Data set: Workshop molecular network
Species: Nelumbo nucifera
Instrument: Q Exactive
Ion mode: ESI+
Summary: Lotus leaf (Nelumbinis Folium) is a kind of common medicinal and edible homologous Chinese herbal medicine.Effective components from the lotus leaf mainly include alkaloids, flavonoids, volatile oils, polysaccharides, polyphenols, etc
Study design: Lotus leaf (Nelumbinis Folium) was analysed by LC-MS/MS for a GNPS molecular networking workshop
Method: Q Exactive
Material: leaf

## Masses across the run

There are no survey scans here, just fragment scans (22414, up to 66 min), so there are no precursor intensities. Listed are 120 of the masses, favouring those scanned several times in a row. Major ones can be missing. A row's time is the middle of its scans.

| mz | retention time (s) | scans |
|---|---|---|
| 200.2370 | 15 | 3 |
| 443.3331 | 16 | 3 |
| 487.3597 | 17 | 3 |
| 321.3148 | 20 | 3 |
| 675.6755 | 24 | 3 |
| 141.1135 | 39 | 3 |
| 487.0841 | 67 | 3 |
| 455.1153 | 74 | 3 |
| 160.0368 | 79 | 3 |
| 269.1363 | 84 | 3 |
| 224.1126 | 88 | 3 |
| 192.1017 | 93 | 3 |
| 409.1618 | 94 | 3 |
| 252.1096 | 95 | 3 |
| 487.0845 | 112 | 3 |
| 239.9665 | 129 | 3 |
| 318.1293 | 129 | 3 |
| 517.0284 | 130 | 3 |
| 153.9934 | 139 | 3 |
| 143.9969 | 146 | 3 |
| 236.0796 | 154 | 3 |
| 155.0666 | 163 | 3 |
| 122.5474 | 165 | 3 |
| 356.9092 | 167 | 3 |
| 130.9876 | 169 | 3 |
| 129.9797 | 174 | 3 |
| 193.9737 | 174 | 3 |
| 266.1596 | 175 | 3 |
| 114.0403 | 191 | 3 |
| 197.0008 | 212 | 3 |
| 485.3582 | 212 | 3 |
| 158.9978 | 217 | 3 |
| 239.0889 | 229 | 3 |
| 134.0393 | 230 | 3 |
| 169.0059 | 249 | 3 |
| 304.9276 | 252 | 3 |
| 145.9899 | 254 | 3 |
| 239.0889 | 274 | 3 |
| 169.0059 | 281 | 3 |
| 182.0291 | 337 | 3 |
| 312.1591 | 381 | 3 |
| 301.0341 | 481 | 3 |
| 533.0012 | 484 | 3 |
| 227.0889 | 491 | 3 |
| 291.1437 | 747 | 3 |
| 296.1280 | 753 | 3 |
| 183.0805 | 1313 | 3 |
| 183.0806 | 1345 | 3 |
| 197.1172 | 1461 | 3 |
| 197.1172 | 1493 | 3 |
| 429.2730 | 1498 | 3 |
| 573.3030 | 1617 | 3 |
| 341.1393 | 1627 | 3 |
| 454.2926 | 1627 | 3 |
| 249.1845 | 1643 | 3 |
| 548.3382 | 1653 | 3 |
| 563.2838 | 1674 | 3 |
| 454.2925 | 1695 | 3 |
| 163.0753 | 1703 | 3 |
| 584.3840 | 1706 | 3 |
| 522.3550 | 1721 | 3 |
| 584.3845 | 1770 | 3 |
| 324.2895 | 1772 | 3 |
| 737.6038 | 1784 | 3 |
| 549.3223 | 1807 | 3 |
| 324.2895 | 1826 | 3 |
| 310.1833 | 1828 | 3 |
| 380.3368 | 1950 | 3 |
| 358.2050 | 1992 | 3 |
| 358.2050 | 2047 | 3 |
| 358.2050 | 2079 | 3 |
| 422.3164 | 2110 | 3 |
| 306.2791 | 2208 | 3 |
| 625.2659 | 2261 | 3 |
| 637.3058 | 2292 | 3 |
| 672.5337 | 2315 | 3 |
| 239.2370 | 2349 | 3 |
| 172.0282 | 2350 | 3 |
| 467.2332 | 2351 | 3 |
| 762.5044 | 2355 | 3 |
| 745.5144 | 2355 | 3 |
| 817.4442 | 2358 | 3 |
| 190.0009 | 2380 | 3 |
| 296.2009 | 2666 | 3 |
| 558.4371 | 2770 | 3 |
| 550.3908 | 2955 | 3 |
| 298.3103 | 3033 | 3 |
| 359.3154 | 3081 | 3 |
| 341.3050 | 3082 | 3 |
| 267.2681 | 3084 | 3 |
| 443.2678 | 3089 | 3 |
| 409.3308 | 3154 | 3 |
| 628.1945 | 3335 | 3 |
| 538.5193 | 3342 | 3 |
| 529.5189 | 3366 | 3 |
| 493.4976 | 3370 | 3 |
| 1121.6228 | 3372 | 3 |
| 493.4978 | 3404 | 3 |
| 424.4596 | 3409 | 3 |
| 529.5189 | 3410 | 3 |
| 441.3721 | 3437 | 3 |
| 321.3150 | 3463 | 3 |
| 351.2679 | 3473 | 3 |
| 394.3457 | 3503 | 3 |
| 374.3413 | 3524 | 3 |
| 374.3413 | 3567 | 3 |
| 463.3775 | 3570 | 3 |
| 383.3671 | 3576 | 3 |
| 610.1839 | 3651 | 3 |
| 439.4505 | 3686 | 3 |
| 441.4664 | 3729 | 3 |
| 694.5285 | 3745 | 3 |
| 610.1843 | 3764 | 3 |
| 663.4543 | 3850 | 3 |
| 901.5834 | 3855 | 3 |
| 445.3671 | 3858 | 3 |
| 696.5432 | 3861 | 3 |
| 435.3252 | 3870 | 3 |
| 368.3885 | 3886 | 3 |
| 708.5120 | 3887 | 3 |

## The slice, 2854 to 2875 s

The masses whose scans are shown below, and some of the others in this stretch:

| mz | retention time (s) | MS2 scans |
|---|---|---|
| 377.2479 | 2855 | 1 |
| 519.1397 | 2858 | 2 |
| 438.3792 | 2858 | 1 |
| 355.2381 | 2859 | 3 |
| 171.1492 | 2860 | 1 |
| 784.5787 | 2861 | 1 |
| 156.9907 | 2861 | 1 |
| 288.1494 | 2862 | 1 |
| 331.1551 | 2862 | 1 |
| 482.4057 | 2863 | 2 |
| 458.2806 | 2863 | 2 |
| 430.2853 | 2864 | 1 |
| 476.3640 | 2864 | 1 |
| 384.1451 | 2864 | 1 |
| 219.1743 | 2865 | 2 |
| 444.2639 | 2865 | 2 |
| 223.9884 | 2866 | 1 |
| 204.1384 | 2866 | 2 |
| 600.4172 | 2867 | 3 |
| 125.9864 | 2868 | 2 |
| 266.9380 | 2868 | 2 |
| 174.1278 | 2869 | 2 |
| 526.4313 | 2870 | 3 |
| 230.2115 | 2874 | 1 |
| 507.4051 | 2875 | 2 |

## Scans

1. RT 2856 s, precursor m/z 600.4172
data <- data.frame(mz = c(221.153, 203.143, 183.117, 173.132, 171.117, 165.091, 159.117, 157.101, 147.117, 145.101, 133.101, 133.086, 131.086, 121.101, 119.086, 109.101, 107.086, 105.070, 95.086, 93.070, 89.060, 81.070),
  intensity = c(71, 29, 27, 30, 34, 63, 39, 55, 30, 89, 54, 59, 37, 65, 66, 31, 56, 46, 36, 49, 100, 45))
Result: By mass alone: 173.132 C13H17+, 171.117 C13H15+, 165.091 C10H13O2+, 159.117 C12H15+, 157.101 C12H13+, 147.117 C11H15+, 145.101 C11H13+, 133.101 C10H13+, 133.086 C6H13O3+, 131.086 C10H11+, 121.101 C9H13+, 119.086 C9H11+, 109.101 C8H13+, 107.086 C8H11+, 105.070 C8H9+, 95.086 C7H11+, 93.070 C7H9+, 89.060 C4H9O2+, 81.070 C6H9+. Formula: undetermined. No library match.

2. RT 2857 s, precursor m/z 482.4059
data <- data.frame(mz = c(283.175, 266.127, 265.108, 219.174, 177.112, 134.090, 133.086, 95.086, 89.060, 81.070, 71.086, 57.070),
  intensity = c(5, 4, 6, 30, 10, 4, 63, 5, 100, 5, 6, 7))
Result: Likely formula C25H52O7 ([M+NH4]+, ion C25H56NO7+). Class: Organooxygen compounds.
Chance of each structure for C25H52O7 [M+NH4]+: CCCCCCCCCCCCCOCCOCCOCCOCCOCCOCCO (0.14) | CCCCCCCCCCCC(C)OCCOCCOCCOCCOCCOCCO (in silico) (0.08) | none of these (0.78)
Peak assignments: 283.175: C12H27O7+ | 219.174: C15H23O+ | 95.086: C7H11+ | 81.070: C6H9+ | 71.086: C5H11+ | 57.070: C4H9+

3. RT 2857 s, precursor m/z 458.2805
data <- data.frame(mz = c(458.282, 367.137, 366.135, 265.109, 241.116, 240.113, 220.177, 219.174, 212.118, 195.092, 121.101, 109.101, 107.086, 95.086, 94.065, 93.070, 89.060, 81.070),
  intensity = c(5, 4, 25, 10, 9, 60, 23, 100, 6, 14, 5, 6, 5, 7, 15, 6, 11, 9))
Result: By mass alone: 109.101 C8H13+, 95.086 C7H11+, 94.065 C6H8N+, 93.070 C7H9+, 89.060 C4H9O2+, 81.070 C6H9+. Formula: undetermined. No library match.

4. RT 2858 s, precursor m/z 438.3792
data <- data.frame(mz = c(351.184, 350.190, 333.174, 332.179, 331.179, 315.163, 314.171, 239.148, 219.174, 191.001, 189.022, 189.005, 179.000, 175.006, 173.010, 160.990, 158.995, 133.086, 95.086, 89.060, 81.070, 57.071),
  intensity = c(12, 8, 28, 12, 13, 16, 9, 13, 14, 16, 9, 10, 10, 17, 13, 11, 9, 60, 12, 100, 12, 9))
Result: Ion formula probably C23H52NO6+. The call may need more than this one scan.
Chance of each structure for C23H48O6 [M+NH4]+: 2-[2-[2-[2-(2-tridecoxyethoxy)ethoxy]ethoxy]ethoxy]ethanol, CCCCCCCCCCCCCOCCOCCOCCOCCOCCO (0.10) | CCCCCCCCCCCC(C)OCCOCCOCCOCCOCCO (in silico) (0.06) | none of these (0.84)
Peak assignments: 239.148: C10H23O6+ | 219.174: C15H23O+ | 95.086: C7H11+ | 81.070: C6H9+ | 57.071: C4H9+

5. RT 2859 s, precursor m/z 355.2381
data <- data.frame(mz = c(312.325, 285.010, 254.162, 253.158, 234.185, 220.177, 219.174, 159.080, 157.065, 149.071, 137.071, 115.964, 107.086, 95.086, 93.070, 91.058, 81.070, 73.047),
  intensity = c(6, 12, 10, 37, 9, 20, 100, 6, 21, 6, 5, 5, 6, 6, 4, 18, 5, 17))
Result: By mass alone: 159.080 C11H11O+, 107.086 C8H11+, 95.086 C7H11+. Formula: undetermined. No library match.

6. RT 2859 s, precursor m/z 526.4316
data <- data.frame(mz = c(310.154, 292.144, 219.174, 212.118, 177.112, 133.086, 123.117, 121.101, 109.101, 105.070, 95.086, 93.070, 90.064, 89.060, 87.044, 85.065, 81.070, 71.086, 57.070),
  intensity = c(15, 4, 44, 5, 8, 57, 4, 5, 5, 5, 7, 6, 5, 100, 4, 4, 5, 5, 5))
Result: Ion formula probably C27H60NO8+. The call may need more than this one scan.
Chance of each structure for C27H56O8 [M+NH4]+: CCCCCCCCCCCCCOCCOCCOCCOCCOCCOCCOCCO (0.11) | CC(C)CCCCCCCCCCOCCOCCOCCOCCOCCOCCOCCO (0.09) | none of these (0.80)
Peak assignments: 219.174: C15H23O+ | 123.117: C9H15+ | 121.101: C9H13+ | 109.101: C8H13+ | 105.070: C8H9+ | 95.086: C7H11+ | 93.070: C7H9+ | 87.044: C4H7O2+ | 85.065: C5H9O+ | 81.070: C6H9+ | 71.086: C5H11+ | 57.070: C4H9+

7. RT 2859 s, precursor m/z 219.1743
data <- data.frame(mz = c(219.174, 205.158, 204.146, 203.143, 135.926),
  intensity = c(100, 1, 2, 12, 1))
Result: Likely formula C15H22O ([M+H]+, ion C15H23O+).
Chance of each structure for C15H22O [M+H]+: 3,4,4a,8,8-pentamethyl-6,7-dihydro-5H-naphthalen-2-one, CC1=C(C)C2(C)CCCC(C)(C)C2=CC1=O (0.09) | 2,2,3,4,5,6,7-heptamethyl-4H-1-benzofuran, CC1=C2OC(C)(C)C(C)=C2C(C)C(C)=C1C (0.04) | none of these (0.87)
Peak assignments: 219.174: C15H23O+ (precursor) | 203.143: C14H19O+ (loss of CH4)

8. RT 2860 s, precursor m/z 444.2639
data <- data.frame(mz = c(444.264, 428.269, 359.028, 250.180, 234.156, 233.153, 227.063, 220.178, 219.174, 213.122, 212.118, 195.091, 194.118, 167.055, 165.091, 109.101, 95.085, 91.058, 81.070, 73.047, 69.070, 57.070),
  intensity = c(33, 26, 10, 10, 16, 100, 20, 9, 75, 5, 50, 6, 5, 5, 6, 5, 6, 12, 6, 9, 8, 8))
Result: By mass alone: 95.085 C7H11+, 81.070 C6H9+, 69.070 C5H9+, 57.070 C4H9+. Formula: undetermined. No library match.

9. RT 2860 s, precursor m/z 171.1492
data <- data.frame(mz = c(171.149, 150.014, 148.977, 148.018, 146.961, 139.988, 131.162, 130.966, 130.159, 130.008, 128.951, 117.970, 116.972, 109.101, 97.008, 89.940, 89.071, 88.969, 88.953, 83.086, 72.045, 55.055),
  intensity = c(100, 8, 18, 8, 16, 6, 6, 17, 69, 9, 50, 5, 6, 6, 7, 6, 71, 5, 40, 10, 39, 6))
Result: Likely formula C9H18N2O ([M+H]+, ion C9H19N2O+).

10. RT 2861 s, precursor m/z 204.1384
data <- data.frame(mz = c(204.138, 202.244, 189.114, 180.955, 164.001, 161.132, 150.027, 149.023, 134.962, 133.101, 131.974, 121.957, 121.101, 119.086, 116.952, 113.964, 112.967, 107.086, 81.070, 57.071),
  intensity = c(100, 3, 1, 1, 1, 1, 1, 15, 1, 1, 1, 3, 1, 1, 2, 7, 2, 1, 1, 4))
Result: Ion formula probably C13H18NO+.

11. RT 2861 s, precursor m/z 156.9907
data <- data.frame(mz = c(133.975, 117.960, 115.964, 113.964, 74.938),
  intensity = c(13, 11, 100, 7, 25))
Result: Reads as inorganic or metal-containing ion.

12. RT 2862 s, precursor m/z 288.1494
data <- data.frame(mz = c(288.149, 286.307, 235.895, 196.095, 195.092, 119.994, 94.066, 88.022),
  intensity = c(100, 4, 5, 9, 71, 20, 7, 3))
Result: Tentatively Triphenylguanidine, c1ccc(N=C(Nc2ccccc2)Nc2ccccc2)cc1 or a related isomer (C19H17N3, [M+H]+). Class: Benzene and substituted derivatives.
Chance of each structure for C19H17N3 [M+H]+: Triphenylguanidine, c1ccc(N=C(Nc2ccccc2)Nc2ccccc2)cc1 (0.35) | C.I. Basic Red 9, N=C1C=CC(=C(c2ccc(N)cc2)c2ccc(N)cc2)C=C1 (0.03) | none of these (0.62)
Peak assignments: 288.149: C19H18N3+ (precursor) | 195.092: C13H11N2+ (loss of C6H7N) | 94.066: C6H8N+

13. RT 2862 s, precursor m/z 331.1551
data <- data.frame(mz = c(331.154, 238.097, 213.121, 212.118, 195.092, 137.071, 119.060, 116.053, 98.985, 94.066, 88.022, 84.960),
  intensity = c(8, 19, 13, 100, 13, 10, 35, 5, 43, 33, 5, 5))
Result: Ion formula probably C20H19N4O+. Class: Benzene and substituted derivatives.
Chance of each structure for C20H18N4O [M+H]+: 1-(N,N'-diphenylcarbamimidoyl)-3-phenylurea, O=C(NC(=Nc1ccccc1)Nc1ccccc1)Nc1ccccc1 (0.34) | none of these (0.66)
Peak assignments: 331.154: C20H19N4O+ (precursor) | 238.097: C14H12N3O+ (loss of C6H7N) | 212.118: C13H14N3+ | 195.092: C13H11N2+ | 137.071: C7H9N2O+ | 119.060: C7H7N2+ | 94.066: C6H8N+

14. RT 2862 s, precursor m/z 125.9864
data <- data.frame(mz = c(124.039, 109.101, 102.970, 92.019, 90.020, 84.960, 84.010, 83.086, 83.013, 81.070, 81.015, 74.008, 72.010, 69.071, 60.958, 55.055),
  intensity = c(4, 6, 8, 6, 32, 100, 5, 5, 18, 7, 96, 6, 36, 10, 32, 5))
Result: Formula: undetermined. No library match.

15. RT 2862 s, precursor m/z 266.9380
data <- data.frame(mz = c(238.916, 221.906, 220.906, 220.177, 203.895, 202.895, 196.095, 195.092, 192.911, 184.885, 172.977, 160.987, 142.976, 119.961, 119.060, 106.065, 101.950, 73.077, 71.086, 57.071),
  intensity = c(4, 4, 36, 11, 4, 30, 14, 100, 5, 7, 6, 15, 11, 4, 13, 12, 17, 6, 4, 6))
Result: Formula: undetermined. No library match.

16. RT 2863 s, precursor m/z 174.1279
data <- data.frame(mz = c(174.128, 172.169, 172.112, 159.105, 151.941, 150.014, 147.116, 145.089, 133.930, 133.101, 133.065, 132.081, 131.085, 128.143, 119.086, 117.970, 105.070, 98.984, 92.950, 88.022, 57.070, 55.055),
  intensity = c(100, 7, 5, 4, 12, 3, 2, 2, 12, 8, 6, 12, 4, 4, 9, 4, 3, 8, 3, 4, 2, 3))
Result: Ion formula probably C12H16N+.

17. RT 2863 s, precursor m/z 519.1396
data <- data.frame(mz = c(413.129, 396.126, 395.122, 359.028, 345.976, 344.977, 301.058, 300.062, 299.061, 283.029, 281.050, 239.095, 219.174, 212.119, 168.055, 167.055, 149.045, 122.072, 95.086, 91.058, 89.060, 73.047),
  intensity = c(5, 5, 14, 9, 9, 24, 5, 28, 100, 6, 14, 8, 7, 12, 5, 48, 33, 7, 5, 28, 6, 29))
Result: By mass alone: 149.045 C5H9O5+, 89.060 C4H9O2+. Formula: undetermined. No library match.

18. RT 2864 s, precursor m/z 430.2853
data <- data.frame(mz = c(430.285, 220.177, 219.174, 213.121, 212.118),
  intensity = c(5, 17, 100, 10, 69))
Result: Ion formula probably C28H36N3O+.
Chance of each structure for C28H35N3O [M+H]+: CC(C)(C)c1cc(CNC(=Nc2ccccc2)Nc2ccccc2)cc(C(C)(C)C)c1O (in silico) (0.13) | none of these (0.87)
Peak assignments: 430.285: C28H36N3O+ (precursor) | 219.174: C15H23O+ | 212.118: C13H14N3+

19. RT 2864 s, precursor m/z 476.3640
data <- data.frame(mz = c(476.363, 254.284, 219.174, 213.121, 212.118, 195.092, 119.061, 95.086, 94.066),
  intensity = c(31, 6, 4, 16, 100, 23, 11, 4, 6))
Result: Ion formula probably C31H46N3O+.
Peak assignments: 476.363: C31H46N3O+ (precursor) | 254.284: C17H36N+ | 219.174: C15H23O+ | 212.118: C13H14N3+ | 195.092: C13H11N2+ | 119.061: C7H7N2+ | 95.086: C7H11+ | 94.066: C6H8N+

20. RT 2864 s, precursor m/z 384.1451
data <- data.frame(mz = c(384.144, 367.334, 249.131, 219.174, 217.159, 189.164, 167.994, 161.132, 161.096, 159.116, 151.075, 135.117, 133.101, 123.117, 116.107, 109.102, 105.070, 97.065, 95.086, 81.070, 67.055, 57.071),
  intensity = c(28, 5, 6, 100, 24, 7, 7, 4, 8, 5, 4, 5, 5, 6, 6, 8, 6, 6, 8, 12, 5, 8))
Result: Ranked ion formulas (unconfirmed): C22H26NOS2+, score 0.76. The first would be C22H25NOS2 as [M+H]+. If C22H26NOS2+: peaks explained: 249.131 C15H21OS+, 217.159 C15H21O+, 189.164 C14H21+, 167.994 C7H6NS2+, 161.132 C12H17+, 161.096 C11H13O+, 159.116 C12H15+, 135.117 C10H15+, 133.101 C10H13+, 123.117 C9H15+, 116.107 C6H14NO+, 109.102 C8H13+, 105.070 C8H9+, 97.065 C6H9O+, 95.086 C7H11+, 81.070 C6H9+, 67.055 C5H7+, 57.071 C4H9+. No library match.

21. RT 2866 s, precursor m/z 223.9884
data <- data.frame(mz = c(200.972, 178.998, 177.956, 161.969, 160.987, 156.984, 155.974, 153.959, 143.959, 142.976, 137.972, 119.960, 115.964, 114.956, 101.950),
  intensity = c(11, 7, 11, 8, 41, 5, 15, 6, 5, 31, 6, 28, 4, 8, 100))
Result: Reads as inorganic or metal-containing ion.

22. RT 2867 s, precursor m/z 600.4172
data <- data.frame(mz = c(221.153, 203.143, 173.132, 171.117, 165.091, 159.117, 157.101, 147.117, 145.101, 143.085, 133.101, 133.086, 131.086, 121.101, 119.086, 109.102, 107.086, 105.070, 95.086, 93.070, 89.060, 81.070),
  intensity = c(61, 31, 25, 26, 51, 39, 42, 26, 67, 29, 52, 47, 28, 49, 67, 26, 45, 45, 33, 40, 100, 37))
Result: By mass alone: 171.117 C13H15+, 159.117 C12H15+, 157.101 C12H13+, 147.117 C11H15+, 145.101 C11H13+, 143.085 C11H11+, 133.101 C10H13+, 133.086 C6H13O3+, 131.086 C10H11+, 121.101 C9H13+, 119.086 C9H11+, 109.102 C8H13+, 107.086 C8H11+, 105.070 C8H9+, 95.086 C7H11+, 93.070 C7H9+, 89.060 C4H9O2+, 81.070 C6H9+. Formula: undetermined. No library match.

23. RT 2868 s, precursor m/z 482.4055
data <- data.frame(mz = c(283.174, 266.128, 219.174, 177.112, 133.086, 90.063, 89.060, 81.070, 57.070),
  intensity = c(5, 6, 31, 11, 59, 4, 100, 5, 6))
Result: Likely formula C25H52O7 ([M+NH4]+, ion C25H56NO7+).
Chance of each structure for C25H52O7 [M+NH4]+: CCCCCCCCCCCCCOCCOCCOCCOCCOCCOCCO (0.14) | CCCCCCCCCCCC(C)OCCOCCOCCOCCOCCOCCO (in silico) (0.08) | none of these (0.78)
Peak assignments: 219.174: C15H23O+ | 81.070: C6H9+ | 57.070: C4H9+

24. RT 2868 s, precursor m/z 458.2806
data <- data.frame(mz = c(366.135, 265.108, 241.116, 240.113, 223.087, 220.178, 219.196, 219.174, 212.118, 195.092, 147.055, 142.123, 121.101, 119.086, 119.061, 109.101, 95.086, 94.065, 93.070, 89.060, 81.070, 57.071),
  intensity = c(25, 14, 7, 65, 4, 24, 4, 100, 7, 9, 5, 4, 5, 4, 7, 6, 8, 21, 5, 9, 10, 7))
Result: By mass alone: 119.061 C7H7N2+, 109.101 C8H13+, 95.086 C7H11+, 94.065 C6H8N+, 89.060 C4H9O2+, 81.070 C6H9+. Formula: undetermined. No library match.

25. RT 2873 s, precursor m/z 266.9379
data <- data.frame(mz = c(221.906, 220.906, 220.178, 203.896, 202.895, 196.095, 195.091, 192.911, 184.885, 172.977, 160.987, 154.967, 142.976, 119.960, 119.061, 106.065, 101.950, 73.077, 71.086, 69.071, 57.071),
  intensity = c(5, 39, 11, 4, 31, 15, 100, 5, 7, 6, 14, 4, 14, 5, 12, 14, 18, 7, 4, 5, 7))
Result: Formula: undetermined. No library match.

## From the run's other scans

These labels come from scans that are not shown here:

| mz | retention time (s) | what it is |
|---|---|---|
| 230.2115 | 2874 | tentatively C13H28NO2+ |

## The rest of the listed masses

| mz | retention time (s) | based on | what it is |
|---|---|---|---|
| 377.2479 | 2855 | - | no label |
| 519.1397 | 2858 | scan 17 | no label |
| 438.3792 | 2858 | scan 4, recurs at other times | tentatively C23H52NO6+ (perhaps background, or a peak's tail) |
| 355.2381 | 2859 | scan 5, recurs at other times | no label (perhaps background, or a peak's tail) |
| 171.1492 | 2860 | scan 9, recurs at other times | probably C9H18N2O [M+H]+ (perhaps background, or a peak's tail) |
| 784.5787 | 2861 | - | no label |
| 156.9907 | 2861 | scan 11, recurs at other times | probably an inorganic or metal-containing ion (perhaps background, or a peak's tail) |
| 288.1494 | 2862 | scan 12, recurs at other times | tentatively Triphenylguanidine or an isomer, C19H17N3 [M+H]+, usually a lab contaminant (perhaps background, or a peak's tail) |
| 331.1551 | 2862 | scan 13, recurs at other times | tentatively C20H19N4O+ (perhaps background, or a peak's tail) |
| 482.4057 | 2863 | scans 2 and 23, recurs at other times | probably C25H52O7 [M+NH4]+ (perhaps background, or a peak's tail) |
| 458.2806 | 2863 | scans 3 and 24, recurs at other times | no label (perhaps background, or a peak's tail) |
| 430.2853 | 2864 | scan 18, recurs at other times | tentatively C28H36N3O+ (perhaps background, or a peak's tail) |
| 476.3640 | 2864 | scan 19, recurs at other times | tentatively C31H46N3O+ (perhaps background, or a peak's tail) |
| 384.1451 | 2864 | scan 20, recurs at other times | no label (perhaps background, or a peak's tail) |
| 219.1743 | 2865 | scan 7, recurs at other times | probably C15H22O [M+H]+ (perhaps background, or a peak's tail) |
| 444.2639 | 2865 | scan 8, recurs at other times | no label (perhaps background, or a peak's tail) |
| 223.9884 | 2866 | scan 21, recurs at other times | probably an inorganic or metal-containing ion (perhaps background, or a peak's tail) |
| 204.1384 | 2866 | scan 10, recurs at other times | tentatively C13H18NO+ (perhaps background, or a peak's tail) |
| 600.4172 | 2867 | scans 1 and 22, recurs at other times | no label (perhaps background, or a peak's tail) |
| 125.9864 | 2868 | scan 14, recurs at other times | no label (perhaps background, or a peak's tail) |
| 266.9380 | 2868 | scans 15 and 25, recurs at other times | no label (perhaps background, or a peak's tail) |
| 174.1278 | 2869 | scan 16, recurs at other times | tentatively C12H16N+ (perhaps background, or a peak's tail) |
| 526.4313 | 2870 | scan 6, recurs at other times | tentatively C27H60NO8+ (perhaps background, or a peak's tail) |
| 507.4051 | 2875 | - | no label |